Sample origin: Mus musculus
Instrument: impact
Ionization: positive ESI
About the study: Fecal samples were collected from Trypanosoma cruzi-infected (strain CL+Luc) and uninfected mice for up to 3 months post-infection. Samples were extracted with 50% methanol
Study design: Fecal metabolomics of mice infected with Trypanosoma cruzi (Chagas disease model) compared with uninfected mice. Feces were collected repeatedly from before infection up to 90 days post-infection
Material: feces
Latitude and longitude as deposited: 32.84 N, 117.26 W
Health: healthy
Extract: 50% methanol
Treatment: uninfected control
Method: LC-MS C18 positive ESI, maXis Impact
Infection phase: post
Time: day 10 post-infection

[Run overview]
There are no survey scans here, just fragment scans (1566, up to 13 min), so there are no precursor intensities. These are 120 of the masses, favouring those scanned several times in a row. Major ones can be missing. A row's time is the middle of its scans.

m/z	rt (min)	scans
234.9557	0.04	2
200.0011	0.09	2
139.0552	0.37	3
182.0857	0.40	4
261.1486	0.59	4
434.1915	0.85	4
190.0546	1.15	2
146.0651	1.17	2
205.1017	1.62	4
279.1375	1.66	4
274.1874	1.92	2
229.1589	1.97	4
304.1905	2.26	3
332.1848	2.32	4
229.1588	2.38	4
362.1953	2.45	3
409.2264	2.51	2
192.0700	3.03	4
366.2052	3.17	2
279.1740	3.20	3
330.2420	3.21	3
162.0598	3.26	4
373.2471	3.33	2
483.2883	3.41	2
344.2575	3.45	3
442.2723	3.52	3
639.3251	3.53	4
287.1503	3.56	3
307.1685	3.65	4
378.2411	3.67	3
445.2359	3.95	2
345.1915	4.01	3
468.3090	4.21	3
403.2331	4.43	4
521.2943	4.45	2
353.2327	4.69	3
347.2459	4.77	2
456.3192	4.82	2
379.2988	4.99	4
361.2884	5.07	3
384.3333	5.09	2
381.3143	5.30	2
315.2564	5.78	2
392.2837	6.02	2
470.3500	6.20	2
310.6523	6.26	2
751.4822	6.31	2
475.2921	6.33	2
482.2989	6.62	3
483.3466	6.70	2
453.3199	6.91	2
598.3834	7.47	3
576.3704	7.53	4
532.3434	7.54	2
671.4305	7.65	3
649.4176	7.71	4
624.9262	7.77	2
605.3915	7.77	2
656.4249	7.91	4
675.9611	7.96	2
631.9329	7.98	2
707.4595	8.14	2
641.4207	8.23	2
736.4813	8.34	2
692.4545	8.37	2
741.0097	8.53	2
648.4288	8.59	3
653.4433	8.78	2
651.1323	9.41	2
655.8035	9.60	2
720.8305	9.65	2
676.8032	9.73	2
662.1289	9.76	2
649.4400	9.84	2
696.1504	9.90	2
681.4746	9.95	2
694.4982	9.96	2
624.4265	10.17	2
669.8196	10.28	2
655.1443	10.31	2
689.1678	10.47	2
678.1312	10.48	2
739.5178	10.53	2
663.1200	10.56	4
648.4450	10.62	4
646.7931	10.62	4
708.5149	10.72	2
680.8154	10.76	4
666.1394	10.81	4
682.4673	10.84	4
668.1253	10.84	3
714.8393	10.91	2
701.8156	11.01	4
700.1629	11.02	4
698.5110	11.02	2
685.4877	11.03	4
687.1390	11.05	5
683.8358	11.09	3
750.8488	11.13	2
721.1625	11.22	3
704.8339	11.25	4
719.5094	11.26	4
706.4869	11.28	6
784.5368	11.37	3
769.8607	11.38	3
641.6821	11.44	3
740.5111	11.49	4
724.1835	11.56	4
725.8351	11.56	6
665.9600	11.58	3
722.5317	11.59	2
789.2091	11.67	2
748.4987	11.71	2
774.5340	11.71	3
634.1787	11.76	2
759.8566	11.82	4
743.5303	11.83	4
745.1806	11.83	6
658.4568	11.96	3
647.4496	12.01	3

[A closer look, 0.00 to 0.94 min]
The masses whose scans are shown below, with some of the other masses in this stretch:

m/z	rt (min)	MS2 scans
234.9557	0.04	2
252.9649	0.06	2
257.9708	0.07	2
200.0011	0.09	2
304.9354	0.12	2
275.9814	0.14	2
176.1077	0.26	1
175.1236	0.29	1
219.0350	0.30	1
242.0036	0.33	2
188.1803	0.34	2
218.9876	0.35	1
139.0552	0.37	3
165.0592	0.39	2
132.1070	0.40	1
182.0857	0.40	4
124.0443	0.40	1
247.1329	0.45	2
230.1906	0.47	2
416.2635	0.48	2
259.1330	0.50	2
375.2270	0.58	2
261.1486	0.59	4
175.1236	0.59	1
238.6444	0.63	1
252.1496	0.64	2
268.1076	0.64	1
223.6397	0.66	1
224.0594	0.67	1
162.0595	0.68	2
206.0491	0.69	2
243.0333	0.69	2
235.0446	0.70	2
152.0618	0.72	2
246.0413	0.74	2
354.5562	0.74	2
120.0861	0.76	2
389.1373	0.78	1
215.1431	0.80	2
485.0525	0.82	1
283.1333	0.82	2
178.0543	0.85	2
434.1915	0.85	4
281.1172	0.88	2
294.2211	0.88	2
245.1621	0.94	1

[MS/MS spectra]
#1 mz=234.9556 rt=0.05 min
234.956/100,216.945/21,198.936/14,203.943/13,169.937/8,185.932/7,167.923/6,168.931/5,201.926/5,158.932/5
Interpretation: Reads as inorganic or metal-containing ion. Estimated probability 0.80.

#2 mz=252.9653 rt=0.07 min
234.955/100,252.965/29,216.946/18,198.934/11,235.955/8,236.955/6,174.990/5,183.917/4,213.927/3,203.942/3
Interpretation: Reads as inorganic or metal-containing ion. Estimated probability 0.80.

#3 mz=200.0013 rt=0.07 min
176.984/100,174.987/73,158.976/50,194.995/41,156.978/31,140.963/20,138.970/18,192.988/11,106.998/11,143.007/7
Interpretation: Reads as inorganic or metal-containing ion. Estimated probability 0.80.

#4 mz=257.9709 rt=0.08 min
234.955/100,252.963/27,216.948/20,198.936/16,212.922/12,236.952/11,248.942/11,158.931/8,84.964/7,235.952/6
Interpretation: Reads as inorganic or metal-containing ion. Estimated probability 0.80.

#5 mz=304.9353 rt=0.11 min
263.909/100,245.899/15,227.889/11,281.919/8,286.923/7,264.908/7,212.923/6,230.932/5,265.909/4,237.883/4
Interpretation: Reads as inorganic or metal-containing ion. Estimated probability 0.80.

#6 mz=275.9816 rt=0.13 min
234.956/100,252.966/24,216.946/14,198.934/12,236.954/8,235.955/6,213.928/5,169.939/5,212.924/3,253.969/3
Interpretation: Reads as inorganic or metal-containing ion. Estimated probability 0.80.

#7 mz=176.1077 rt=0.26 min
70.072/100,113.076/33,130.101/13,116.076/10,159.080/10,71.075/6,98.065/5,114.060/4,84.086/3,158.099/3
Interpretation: Best ion formula, uncertain: C11H14NO+. Another ion of the same compound would help confirm this. Some main peaks are unassigned, so the spectrum may be mixed.

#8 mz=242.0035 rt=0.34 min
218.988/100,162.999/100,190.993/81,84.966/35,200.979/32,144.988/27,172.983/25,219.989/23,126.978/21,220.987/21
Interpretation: Reads as inorganic or metal-containing ion. Estimated probability 0.80.

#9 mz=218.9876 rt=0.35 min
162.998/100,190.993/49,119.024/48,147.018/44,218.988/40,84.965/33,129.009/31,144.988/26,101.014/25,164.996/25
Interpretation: Mass differences fit CO to 190.993, C2H2O3 to 144.988. No formula scored well. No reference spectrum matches.

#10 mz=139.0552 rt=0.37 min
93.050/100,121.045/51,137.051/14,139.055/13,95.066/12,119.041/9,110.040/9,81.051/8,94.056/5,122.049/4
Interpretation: Mass differences fit H2O to 121.045, CO2 to 95.066, CH2O2 to 93.050. No formula scored well. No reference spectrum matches.

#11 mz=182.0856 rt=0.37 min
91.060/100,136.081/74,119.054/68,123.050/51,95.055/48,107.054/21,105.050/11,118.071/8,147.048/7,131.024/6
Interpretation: Mass differences fit CH2O2 to 136.081, C2H5NO2 to 107.054. No formula scored well. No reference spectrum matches.

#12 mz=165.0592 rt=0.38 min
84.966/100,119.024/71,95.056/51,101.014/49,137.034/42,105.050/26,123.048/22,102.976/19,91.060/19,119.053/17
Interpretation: Reads as inorganic or metal-containing ion. This scan alone may not settle the call. Estimated probability 0.59.

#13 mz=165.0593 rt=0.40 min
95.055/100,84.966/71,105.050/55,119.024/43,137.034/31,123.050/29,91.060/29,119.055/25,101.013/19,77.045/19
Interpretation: Reads as inorganic or metal-containing ion. This scan alone may not settle the call. Estimated probability 0.61.

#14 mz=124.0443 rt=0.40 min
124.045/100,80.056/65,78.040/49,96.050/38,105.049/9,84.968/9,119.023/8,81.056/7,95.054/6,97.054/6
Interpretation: Mass differences fit CO to 96.050, CO2 to 80.056, CH2O2 to 78.040. No formula scored well. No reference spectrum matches.

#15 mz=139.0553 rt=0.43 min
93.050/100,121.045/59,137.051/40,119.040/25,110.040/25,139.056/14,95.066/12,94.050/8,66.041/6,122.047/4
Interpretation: Mass differences fit H2O to 121.045, CO2 to 95.066, CH2O2 to 93.050. No formula scored well. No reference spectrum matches.

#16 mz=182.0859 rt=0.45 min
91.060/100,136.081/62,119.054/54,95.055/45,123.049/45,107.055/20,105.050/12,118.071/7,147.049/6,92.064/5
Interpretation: Mass differences fit CH2O2 to 136.081, C2H5NO2 to 107.055. No formula scored well. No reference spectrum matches.

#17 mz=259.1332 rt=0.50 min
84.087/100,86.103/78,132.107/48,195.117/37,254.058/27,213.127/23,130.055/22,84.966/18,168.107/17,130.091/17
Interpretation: Mass differences fit CH2O2 to 213.127, CH2O2 + H2O to 195.117, C5H7NO3 to 130.091. No formula scored well. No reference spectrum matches.

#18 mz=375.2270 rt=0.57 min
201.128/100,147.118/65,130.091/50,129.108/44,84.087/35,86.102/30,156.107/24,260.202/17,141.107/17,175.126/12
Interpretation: Best ion formula, uncertain: C16H31N4O6+. This scan alone may not settle the call. Some main peaks are unassigned, so the spectrum may be mixed.

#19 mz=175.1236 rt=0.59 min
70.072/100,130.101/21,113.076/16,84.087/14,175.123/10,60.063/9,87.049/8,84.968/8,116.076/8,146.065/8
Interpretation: Mass differences fit CH3NO to 130.101. No formula scored well. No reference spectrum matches.

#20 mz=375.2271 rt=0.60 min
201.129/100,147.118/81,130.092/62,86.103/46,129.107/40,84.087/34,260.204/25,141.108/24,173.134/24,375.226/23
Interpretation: Best ion formula, uncertain: C16H31N4O6+. This scan alone may not settle the call. Some main peaks are unassigned, so the spectrum may be mixed.

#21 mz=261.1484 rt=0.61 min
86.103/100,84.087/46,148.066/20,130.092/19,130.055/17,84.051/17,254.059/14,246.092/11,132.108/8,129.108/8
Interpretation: Best ion formula, uncertain: C11H21N2O5+. This scan alone may not settle the call. Some main peaks are unassigned, so the spectrum may be mixed.

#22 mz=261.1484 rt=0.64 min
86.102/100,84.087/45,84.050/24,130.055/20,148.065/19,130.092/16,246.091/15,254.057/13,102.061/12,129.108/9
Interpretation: Best ion formula, uncertain: C11H21N2O5+. This scan alone may not settle the call. Some main peaks are unassigned, so the spectrum may be mixed.

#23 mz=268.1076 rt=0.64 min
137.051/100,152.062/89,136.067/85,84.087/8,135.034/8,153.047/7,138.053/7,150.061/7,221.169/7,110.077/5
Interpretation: Best ion formula, uncertain: C10H14N5O4+. This scan alone may not settle the call. Some main peaks are unassigned, so the spectrum may be mixed.

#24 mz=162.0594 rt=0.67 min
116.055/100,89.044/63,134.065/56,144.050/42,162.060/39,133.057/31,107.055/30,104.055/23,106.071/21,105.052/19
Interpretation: Ion formula C6H12NO2S+; adduct and structure open. Estimated probability 0.91.
Peaks: 104.055 = C4H10NS+ (C2H2O2 lost); 106.071 = C4H12NS+ (C2O2 lost); 107.055 = C4H11OS+ (C2HNO lost); 116.055 = C5H10NS+ (CH2O2 lost); 134.065 = C5H12NOS+ (CO lost); 144.050 = C6H10NOS+ (H2O lost); 162.060 = C6H12NO2S+ (precursor)

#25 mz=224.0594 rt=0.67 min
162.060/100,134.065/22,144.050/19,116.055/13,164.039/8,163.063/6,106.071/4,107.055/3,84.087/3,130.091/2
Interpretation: Best ion formula, uncertain: C7H14NO5S+. Another ion of the same compound would help confirm this. Estimated probability 0.67.
Peaks: 106.071 = C4H12NS+ (C3H2O5 lost); 116.055 = C5H10NS+ (C2H4O5 lost); 134.065 = C5H12NOS+ (C2H2O4 lost); 144.050 = C6H10NOS+ (CH4O4 lost); 162.060 = C6H12NO2S+ (CH2O3 lost); 164.039 = C5H10NO3S+ (C2H4O2 lost)

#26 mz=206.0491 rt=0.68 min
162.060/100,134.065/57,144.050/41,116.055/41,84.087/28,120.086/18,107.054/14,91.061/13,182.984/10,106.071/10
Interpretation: Best ion formula, uncertain: C7H12NO4S+. This scan alone may not settle the call. Estimated probability 0.74.
Peaks: 107.054 = C4H11OS+ (C3HNO3 lost); 134.065 = C5H12NOS+ (C2O3 lost); 144.050 = C6H10NOS+ (CH2O3 lost); 162.060 = C6H12NO2S+ (CO2 lost)

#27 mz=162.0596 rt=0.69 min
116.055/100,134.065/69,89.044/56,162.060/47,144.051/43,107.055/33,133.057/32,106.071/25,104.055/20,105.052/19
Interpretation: C6H12NO2S+; most likely C6H11NO2S as [M+H]+. No structure assigned. Estimated probability 0.85.
Peaks: 106.071 = C4H12NS+ (C2O2 lost); 107.055 = C4H11OS+ (C2HNO lost); 116.055 = C5H10NS+ (CH2O2 lost); 134.065 = C5H12NOS+ (CO lost); 162.060 = C6H12NO2S+ (precursor)

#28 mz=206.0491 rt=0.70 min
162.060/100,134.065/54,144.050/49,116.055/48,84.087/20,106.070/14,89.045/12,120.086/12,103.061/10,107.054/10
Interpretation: Best ion formula, uncertain: C7H12NO4S+. This scan alone may not settle the call. Estimated probability 0.74.
Peaks: 106.070 = C4H12NS+ (C3O4 lost); 107.054 = C4H11OS+ (C3HNO3 lost); 116.055 = C5H10NS+ (C2H2O4 lost); 134.065 = C5H12NOS+ (C2O3 lost); 144.050 = C6H10NOS+ (CH2O3 lost); 162.060 = C6H12NO2S+ (CO2 lost)

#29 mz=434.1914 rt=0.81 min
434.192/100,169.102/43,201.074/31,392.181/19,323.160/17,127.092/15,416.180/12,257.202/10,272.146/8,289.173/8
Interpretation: C17H32N5O4S2+; most likely C17H31N5O4S2 as [M+H]+. No structure assigned. This scan alone may not settle the call. Estimated probability 0.76.
Peaks: 169.102 = C13H13+; 201.074 = C13H13S+; 289.173 = C12H25N4O2S+ (C5H7NO2S lost); 323.160 = C12H27N4O2S2+ (C5H5NO2 lost); 392.181 = C15H30N5O3S2+ (C2H2O lost); 416.180 = C17H30N5O3S2+ (H2O lost); 434.192 = C17H32N5O4S2+ (precursor)

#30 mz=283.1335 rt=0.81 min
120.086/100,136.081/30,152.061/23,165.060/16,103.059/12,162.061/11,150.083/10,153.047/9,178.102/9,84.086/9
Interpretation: Ranked ion formulas (unconfirmed): C10H23N2O5S+ 0.40. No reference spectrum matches.

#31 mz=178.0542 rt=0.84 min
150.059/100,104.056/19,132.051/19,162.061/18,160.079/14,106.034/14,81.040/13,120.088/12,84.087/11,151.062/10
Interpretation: Ion formula C6H12NO3S+; adduct and structure open. This scan alone may not settle the call.

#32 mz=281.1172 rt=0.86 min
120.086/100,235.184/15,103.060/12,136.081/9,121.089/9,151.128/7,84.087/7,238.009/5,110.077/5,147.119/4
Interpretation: Ranked ion formulas (unconfirmed): C10H21N2O5S+ 0.11. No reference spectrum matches.

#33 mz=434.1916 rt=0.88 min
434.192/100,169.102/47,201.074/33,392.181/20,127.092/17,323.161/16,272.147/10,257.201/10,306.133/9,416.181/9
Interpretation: C17H32N5O4S2+; most likely C17H31N5O4S2 as [M+H]+. No structure assigned. This scan alone may not settle the call. Estimated probability 0.80.
Peaks: 169.102 = C13H13+; 201.074 = C13H13S+; 306.133 = C12H24N3O2S2+ (C5H8N2O2 lost); 323.161 = C12H27N4O2S2+ (C5H5NO2 lost); 392.181 = C15H30N5O3S2+ (C2H2O lost); 416.181 = C17H30N5O3S2+ (H2O lost); 434.192 = C17H32N5O4S2+ (precursor)

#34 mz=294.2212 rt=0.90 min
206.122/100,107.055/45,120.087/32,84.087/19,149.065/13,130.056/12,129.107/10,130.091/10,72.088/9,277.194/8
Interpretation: Best ion formula, uncertain: C16H28N3O2+. Some main peaks are unassigned, so the spectrum may be mixed.

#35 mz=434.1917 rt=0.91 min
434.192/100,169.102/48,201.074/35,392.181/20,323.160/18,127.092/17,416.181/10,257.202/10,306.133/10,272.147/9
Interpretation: C17H32N5O4S2+; most likely C17H31N5O4S2 as [M+H]+. No structure assigned. This scan alone may not settle the call. Estimated probability 0.77.
Peaks: 169.102 = C13H13+; 201.074 = C13H13S+; 306.133 = C12H24N3O2S2+ (C5H8N2O2 lost); 323.160 = C12H27N4O2S2+ (C5H5NO2 lost); 392.181 = C15H30N5O3S2+ (C2H2O lost); 416.181 = C17H30N5O3S2+ (H2O lost); 434.192 = C17H32N5O4S2+ (precursor)

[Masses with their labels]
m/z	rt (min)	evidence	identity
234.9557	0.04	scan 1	probably an inorganic or metal-containing ion
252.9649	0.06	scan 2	probably an inorganic or metal-containing ion
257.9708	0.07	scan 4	probably an inorganic or metal-containing ion
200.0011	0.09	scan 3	probably an inorganic or metal-containing ion
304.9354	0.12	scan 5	probably an inorganic or metal-containing ion
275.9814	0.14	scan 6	probably an inorganic or metal-containing ion
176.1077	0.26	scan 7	tentatively C11H14NO+ (the spectrum may be mixed)
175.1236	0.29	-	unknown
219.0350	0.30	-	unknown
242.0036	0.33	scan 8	probably an inorganic or metal-containing ion
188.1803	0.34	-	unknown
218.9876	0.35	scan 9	unknown
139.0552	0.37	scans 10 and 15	unknown
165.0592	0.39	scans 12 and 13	probably an inorganic or metal-containing ion
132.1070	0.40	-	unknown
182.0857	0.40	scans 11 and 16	unknown
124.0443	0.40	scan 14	unknown
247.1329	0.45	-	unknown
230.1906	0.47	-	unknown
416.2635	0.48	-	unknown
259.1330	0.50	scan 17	unknown
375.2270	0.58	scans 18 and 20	tentatively C16H31N4O6+ (the spectrum may be mixed)
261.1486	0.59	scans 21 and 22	tentatively C11H21N2O5+ (the spectrum may be mixed)
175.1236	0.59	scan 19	unknown
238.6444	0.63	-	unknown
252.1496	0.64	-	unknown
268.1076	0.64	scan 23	tentatively C10H14N5O4+ (the spectrum may be mixed)
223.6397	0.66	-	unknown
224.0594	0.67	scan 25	tentatively C7H14NO5S+
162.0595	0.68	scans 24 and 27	probably C6H11NO2S [M+H]+
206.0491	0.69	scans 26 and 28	tentatively C7H12NO4S+
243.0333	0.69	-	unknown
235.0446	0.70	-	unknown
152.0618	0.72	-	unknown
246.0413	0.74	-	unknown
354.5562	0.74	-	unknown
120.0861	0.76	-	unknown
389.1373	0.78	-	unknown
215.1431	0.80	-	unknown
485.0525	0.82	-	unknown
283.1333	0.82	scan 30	unknown
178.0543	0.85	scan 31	probably C6H12NO3S+
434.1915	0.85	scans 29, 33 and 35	probably C17H31N5O4S2 [M+H]+
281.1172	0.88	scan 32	unknown
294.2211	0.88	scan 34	tentatively C16H28N3O2+ (the spectrum may be mixed)
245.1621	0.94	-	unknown